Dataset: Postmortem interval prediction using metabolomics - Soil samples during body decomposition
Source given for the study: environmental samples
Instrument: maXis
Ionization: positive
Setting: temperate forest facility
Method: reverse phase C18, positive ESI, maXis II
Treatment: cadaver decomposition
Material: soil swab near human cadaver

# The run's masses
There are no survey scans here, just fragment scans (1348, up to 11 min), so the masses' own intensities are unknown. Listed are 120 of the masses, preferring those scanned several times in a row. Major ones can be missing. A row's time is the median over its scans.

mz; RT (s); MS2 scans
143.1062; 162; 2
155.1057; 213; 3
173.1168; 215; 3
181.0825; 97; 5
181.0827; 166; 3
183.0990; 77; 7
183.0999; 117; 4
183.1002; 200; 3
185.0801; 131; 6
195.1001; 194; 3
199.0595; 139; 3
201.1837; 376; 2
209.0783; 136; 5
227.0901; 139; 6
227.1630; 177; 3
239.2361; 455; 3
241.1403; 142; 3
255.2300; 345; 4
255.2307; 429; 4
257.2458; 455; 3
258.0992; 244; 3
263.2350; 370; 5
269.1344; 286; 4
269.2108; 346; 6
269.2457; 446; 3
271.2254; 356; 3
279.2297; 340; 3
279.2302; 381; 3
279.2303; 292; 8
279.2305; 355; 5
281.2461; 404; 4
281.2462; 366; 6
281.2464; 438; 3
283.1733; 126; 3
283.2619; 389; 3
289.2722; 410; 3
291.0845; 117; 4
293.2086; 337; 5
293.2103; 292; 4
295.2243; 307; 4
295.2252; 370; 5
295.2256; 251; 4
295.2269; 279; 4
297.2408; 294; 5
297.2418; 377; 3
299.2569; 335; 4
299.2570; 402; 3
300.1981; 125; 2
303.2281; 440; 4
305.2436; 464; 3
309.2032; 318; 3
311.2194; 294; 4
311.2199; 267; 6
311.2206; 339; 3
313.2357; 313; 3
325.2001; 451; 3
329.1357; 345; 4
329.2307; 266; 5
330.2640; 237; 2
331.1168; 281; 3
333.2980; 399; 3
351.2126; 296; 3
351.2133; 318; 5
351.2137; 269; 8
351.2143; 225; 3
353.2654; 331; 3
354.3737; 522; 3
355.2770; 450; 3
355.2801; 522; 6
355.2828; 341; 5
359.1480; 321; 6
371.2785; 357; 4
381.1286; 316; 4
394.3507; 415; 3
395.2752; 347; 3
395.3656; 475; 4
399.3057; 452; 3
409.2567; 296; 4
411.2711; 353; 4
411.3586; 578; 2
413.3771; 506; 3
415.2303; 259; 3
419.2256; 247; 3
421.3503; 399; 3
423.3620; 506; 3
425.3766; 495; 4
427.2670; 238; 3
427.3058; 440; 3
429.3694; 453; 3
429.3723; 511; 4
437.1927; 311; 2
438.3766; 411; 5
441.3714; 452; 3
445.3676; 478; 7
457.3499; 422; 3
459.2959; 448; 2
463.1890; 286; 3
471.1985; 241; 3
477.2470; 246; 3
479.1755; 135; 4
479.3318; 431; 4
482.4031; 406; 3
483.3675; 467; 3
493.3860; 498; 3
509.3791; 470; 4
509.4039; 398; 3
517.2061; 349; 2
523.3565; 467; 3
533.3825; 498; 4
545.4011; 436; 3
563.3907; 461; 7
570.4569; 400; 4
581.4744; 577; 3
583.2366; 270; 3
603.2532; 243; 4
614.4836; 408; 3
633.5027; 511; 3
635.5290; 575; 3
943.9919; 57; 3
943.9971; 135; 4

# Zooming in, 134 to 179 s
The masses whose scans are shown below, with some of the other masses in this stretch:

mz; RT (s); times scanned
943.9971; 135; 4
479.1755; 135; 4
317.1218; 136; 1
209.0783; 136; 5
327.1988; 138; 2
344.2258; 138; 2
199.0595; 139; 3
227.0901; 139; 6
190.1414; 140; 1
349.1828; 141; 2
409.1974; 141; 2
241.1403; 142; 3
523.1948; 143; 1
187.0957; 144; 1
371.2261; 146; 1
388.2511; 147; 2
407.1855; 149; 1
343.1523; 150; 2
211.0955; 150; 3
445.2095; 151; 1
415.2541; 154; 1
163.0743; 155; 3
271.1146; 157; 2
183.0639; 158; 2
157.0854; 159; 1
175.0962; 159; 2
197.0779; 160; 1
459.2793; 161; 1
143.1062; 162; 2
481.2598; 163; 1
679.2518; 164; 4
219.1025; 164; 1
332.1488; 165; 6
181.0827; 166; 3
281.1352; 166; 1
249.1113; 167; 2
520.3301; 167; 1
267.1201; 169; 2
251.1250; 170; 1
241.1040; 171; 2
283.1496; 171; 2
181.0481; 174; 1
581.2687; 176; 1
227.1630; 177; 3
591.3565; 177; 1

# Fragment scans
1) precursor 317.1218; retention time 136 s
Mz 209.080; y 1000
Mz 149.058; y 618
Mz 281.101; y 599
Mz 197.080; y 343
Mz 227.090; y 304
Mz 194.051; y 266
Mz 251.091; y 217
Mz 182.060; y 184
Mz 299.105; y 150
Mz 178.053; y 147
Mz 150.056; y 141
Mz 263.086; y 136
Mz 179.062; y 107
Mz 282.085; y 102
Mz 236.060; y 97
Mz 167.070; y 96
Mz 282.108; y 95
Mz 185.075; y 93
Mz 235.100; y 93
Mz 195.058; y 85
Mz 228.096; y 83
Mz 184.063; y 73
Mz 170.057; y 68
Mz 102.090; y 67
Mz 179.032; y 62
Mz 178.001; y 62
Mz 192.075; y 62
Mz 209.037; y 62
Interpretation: Composition C14H21O8+; not identified further. May be an in-source fragment.
Fragment ions:
  m/z 149.058 C9H9O2+
  m/z 167.070 C9H11O3+
  m/z 197.080 C10H13O4+
  m/z 209.080 C11H13O4+
  m/z 227.090 C11H15O5+
  m/z 251.091 C13H15O5+
  m/z 281.101 C14H17O6+

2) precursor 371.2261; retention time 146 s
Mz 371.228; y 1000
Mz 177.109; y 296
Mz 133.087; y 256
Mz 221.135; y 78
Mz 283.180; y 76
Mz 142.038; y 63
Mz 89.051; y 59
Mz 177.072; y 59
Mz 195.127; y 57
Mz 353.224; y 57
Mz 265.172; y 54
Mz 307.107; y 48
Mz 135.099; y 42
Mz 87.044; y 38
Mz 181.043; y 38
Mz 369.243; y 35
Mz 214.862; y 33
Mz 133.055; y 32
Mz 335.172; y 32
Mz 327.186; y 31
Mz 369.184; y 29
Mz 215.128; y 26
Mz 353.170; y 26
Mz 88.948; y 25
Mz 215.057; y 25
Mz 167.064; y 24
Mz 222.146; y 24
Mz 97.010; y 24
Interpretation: Tentative composition C16H35O9+. This scan alone may not settle the call.

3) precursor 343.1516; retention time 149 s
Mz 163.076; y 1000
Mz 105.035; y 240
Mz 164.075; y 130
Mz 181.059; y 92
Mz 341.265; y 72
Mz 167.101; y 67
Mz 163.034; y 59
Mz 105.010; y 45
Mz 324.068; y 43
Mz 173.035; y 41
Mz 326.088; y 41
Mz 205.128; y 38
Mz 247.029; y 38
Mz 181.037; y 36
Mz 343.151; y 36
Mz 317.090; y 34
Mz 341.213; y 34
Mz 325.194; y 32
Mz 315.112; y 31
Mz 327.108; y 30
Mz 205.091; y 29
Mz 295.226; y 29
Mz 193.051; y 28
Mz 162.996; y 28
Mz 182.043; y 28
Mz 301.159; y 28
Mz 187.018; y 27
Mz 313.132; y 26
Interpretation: [M+H]+ of C20H22O5; best candidate, uncertain: Di(propylene glycol) dibenzoate, CC(COCC(C)OC(=O)c1ccccc1)OC(=O)c1ccccc1. Likely class: Benzene and substituted derivatives. This scan alone may not settle the call.
Candidates for C20H22O5 [M+H]+, with the chance of each:
  Di(propylene glycol) dibenzoate, CC(COCC(C)OC(=O)c1ccccc1)OC(=O)c1ccccc1 (57%)
  2-(2-benzoyloxypropoxy)propyl benzoate, CC(COC(=O)c1ccccc1)OCC(C)OC(=O)c1ccccc1 (10%)
  3-(3-benzoyloxypropoxy)propyl benzoate, O=C(OCCCOCCCOC(=O)c1ccccc1)c1ccccc1 (9%)
  2-(1-benzoyloxypropan-2-yloxy)propyl benzoate, CC(COC(=O)c1ccccc1)OC(C)COC(=O)c1ccccc1 (8%)
  not listed (16%)
Fragment ions:
  m/z 105.035 C7H5O+
  m/z 163.076 C10H11O2+
  m/z 343.151 C20H23O5+ (precursor)

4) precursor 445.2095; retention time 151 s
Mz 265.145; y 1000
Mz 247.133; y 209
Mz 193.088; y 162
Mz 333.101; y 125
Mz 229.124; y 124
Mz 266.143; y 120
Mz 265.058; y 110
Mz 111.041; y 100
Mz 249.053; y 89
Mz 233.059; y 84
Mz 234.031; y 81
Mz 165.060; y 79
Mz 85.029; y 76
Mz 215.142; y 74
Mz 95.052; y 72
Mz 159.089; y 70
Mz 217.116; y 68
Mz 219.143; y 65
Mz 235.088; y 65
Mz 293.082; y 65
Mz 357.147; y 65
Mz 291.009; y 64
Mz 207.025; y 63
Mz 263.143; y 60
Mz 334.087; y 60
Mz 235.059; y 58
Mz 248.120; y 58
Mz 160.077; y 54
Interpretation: Likely formula C21H32O10 ([M+H]+, ion C21H33O10+).
Candidates for C21H32O10 [M+H]+, with the chance of each:
  dihydrophaseic acid 4-O-glucoside, CC(C=CC1(O)C2(C)COC1(C)CC(OC1OC(CO)C(O)C(O)C1O)C2)=CC(=O)O (12%)
  not listed (88%)
Fragment ions:
  m/z 85.029 C4H5O2+
  m/z 193.088 C11H13O3+
  m/z 215.142 C15H19O+
  m/z 229.124 C15H17O2+
  m/z 233.059 C16H9O2+
  m/z 235.059 C12H11O5+
  m/z 247.133 C15H19O3+
  m/z 263.143 C19H19O+
  m/z 265.058 C9H13O9+
  m/z 265.145 C15H21O4+

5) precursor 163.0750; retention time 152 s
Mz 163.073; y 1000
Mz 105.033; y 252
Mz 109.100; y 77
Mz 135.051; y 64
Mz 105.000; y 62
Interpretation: Likely formula C10H10O2 ([M+H]+, ion C10H11O2+).
Fragment ions:
  m/z 105.033 C7H5O+
  m/z 163.073 C10H11O2+ (precursor)

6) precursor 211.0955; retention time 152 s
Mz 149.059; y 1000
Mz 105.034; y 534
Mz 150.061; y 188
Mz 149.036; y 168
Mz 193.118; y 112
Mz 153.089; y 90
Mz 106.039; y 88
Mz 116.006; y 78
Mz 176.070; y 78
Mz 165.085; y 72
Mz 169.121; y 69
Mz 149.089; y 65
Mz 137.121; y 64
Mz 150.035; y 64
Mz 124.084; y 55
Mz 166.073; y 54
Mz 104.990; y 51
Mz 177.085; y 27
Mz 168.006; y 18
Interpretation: [M+H]+ of C11H14O4, probably 2-(2-Hydroxyethoxy)ethyl benzoate, O=C(OCCOCCO)c1ccccc1. Likely class: Benzene and substituted derivatives. This scan alone may not settle the call.
Candidates for C11H14O4 [M+H]+, with the chance of each:
  2-(2-Hydroxyethoxy)ethyl benzoate, O=C(OCCOCCO)c1ccccc1 (73%)
  not listed (27%)
Fragment ions:
  m/z 105.034 C7H5O+ benzoyl
  m/z 149.059 C9H9O2+ (piece *CCOC(=O)c1ccccc1)

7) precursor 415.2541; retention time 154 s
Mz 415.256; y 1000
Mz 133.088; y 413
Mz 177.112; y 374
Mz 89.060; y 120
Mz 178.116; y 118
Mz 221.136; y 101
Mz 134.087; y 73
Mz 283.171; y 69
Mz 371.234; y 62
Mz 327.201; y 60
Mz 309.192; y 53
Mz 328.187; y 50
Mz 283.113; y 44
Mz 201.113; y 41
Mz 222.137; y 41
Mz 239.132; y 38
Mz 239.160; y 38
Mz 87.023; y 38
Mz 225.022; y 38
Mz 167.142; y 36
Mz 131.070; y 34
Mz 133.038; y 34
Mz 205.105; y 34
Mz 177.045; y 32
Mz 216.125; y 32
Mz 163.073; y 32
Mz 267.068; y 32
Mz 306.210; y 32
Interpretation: [M+H]+ of C18H38O10, probably Nonaethylene glycol, OCCOCCOCCOCCOCCOCCOCCOCCOCCO.

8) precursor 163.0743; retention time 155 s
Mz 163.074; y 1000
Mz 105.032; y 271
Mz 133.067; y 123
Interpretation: Composition C10H11O2+; not identified further. This scan alone may not settle the call.
Candidates, with the chance of each:
  Allyl benzoate, C=CCOC(=O)c1ccccc1 as [M+H]+ (34%)
  Benzoylacetone, CC(=O)CC(=O)c1ccccc1 as [M+H]+ (10%)
  3-hydroxypropyl benzoate, O=C(OCCCO)c1ccccc1 as [M+H-H2O]+ (5%)
  not listed (51%)
Fragment ions:
  m/z 105.032 C7H5O+
  m/z 163.074 C10H11O2+ (precursor)

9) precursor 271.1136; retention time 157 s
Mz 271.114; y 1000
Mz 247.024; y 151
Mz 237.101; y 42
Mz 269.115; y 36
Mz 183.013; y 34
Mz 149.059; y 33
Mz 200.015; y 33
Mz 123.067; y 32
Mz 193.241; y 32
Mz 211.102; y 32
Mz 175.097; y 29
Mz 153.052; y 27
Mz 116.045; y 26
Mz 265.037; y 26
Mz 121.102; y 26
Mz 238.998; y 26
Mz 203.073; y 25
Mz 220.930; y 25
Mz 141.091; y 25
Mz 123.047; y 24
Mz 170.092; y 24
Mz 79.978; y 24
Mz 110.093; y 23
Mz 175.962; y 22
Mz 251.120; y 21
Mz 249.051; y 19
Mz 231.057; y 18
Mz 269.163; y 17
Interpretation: Composition C11H20NaO6+; not identified further. This ion alone may not settle the call.

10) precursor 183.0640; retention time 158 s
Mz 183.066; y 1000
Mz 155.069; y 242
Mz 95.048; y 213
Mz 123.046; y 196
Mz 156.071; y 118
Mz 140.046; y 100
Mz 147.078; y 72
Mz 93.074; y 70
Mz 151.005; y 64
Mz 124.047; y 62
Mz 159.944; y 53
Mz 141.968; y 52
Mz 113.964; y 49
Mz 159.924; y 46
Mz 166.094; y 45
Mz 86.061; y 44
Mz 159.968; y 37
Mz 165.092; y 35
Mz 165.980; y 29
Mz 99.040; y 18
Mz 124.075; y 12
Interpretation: Composition C9H11O4+; not identified further. This scan alone may not settle the call.

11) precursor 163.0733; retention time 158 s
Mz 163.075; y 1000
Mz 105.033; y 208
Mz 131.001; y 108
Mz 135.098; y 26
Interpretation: Tentative composition C10H11O2+.
Candidates for C10H10O2 [M+H]+, with the chance of each:
  Allyl benzoate, C=CCOC(=O)c1ccccc1 (34%)
  not listed (66%)
Fragment ions:
  m/z 105.033 C7H5O+
  m/z 163.075 C10H11O2+ (precursor)

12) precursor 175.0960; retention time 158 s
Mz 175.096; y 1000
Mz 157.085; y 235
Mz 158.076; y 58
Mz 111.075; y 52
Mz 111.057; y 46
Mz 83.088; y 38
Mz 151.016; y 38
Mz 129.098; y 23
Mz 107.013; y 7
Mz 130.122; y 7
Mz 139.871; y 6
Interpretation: Likely formula C8H14O4 ([M+H]+, ion C8H15O4+).
Fragment ions:
  m/z 157.085 C8H13O3+
  m/z 175.096 C8H15O4+ (precursor)

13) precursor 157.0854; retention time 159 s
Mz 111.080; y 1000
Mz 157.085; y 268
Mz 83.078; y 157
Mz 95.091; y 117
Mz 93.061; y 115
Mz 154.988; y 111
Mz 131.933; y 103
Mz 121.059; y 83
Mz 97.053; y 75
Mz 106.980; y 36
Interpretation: Tentative composition C8H13O3+.
Candidates for C8H12O3 [M+H]+, with the chance of each:
  2,4,5-trimethyl-3H-furan-2-carboxylic acid, CC1=C(C)OC(C)(C(=O)O)C1 (11%)
  not listed (89%)
Fragment ions:
  m/z 111.080 C7H11O+
  m/z 157.085 C8H13O3+ (precursor)

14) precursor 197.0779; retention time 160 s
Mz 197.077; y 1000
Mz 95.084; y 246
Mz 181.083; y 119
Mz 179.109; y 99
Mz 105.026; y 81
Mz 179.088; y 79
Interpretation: Elutes with scan 12, and the two masses fit one molecule, C8H14O4, as [M+H]+ there and [M+Na]+ here. That would make the ion C8H14NaO4+.

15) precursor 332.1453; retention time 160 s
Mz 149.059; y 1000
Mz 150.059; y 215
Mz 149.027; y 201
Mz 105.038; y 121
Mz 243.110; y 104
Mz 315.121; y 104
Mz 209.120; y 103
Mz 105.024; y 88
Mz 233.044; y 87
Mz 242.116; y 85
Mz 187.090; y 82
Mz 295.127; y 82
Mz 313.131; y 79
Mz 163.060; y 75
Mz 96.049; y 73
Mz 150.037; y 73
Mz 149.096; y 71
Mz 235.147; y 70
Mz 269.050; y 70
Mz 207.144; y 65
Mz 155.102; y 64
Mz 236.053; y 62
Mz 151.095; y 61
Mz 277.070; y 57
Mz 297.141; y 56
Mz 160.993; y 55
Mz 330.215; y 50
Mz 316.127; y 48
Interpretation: Tentative composition C18H22NO5+. This scan alone may not settle the call.
Fragment ions:
  m/z 149.059 C9H9O2+
  m/z 149.096 C10H13O+
  m/z 151.095 C6H15O4+
  m/z 163.060 C6H11O5+
  m/z 233.044 C12H9O5+
  m/z 236.053 C11H10NO5+
  m/z 242.116 C15H16NO2+
  m/z 315.121 C18H19O5+

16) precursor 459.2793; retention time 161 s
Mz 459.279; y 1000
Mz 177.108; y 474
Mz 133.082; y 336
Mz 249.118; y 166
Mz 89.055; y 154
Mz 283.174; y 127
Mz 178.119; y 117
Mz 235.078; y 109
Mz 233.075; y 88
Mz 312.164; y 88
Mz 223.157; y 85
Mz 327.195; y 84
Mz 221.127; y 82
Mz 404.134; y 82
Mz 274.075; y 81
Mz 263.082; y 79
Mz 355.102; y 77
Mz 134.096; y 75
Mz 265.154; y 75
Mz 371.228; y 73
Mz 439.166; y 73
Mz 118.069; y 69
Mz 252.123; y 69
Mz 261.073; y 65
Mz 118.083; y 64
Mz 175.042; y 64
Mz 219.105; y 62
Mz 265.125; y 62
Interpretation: Composition C20H43O11+; not identified further. This scan alone may not settle the call.

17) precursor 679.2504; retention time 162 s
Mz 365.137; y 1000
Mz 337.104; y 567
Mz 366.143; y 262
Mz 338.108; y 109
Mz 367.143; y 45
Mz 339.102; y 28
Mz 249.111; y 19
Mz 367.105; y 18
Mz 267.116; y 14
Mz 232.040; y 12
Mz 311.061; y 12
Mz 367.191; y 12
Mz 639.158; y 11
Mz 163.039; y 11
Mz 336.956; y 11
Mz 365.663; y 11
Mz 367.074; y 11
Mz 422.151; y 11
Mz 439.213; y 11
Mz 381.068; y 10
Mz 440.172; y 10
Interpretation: Candidate ion formulas, none certain: C33H44O13P+, score 0.13. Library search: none.

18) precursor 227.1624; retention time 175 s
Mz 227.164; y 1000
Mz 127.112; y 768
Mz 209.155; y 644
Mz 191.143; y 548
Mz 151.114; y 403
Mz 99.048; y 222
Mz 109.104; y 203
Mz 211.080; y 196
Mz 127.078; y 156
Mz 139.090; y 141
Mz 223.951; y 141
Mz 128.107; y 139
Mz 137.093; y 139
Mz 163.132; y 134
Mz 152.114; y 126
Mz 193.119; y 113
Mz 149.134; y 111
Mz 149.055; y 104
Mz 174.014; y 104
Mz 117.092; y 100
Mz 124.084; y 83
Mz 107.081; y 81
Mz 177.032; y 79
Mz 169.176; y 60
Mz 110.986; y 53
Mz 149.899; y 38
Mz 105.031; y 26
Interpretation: Likely formula C13H22O3 ([M+H]+, ion C13H23O3+).

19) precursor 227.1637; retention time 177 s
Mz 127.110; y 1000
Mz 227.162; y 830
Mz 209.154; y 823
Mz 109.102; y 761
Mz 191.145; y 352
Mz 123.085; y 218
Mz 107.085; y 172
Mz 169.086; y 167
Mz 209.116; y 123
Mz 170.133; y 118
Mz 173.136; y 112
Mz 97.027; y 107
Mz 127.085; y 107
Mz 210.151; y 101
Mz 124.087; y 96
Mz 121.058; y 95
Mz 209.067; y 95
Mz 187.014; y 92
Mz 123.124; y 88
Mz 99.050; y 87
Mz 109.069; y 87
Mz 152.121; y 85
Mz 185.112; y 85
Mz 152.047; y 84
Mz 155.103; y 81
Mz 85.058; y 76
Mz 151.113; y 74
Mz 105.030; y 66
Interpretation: Likely formula C13H22O3 ([M+H]+, ion C13H23O3+).
Fragment ions:
  m/z 97.027 C5H5O2+
  m/z 107.085 C8H11+
  m/z 109.102 C8H13+
  m/z 127.110 C8H15O+
  m/z 151.113 C10H15O+
  m/z 169.086 C9H13O3+
  m/z 191.145 C13H19O+
  m/z 209.154 C13H21O2+
  m/z 227.162 C13H23O3+ (precursor)

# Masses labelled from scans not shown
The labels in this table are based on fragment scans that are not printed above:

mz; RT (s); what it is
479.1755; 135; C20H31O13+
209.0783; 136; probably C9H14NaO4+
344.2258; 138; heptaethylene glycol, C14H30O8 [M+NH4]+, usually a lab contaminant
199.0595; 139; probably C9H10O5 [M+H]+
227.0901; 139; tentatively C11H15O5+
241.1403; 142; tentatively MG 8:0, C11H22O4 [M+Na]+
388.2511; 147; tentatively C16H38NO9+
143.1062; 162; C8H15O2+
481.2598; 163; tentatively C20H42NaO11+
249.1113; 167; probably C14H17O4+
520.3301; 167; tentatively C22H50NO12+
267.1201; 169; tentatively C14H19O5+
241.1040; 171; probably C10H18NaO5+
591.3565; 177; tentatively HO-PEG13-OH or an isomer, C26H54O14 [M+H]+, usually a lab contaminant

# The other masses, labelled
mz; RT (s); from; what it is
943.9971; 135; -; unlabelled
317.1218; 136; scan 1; probably C14H21O8+
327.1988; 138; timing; probably [M+H]+ of the molecule that gives 344.2258 (heptaethylene glycol), usually a lab contaminant
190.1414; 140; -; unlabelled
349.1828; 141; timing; probably [M+Na]+ of the molecule that gives 344.2258 (heptaethylene glycol), usually a lab contaminant
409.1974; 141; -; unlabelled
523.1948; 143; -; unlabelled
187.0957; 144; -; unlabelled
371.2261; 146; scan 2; tentatively C16H35O9+, in a PEG-type series, so probably a contaminant
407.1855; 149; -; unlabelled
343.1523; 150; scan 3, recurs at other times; tentatively Di(propylene glycol) dibenzoate, C20H22O5 [M+H]+, usually a lab contaminant (perhaps background, or a peak's tail)
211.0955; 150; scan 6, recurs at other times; likely 2-(2-Hydroxyethoxy)ethyl benzoate, C11H14O4 [M+H]+, usually a lab contaminant (perhaps background, or a peak's tail)
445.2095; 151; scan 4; probably C21H32O10 [M+H]+
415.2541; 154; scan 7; likely Nonaethylene glycol, C18H38O10 [M+H]+, usually a lab contaminant
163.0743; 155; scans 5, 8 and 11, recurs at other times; probably C10H10O2 [M+H]+ (perhaps background, or a peak's tail)
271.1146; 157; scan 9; probably C11H20NaO6+
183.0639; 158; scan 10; probably C9H11O4+
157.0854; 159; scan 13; tentatively C8H13O3+
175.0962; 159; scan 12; probably C8H14O4 [M+H]+
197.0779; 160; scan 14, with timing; probably [M+Na]+ of the molecule that gives 175.0962 (C8H14O4)
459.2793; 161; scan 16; probably C20H43O11+, in a PEG-type series, so probably a contaminant
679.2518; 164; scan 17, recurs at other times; unlabelled (perhaps background, or a peak's tail)
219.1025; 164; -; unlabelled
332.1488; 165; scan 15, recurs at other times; tentatively C18H22NO5+ (perhaps background, or a peak's tail)
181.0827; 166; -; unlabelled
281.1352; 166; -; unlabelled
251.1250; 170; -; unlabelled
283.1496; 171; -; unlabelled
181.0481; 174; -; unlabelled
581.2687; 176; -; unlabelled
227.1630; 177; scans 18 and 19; probably C13H22O3 [M+H]+

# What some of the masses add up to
- At 138 s, 3 masses probably come from one molecule, heptaethylene glycol (C14H30O8), usually a lab contaminant: 344.2258 [M+NH4]+, 327.1988 [M+H]+ and 349.1828 [M+Na]+.
- At 159 s, 2 masses probably come from one molecule, C8H14O4: 175.0962 [M+H]+ and 197.0779 [M+Na]+.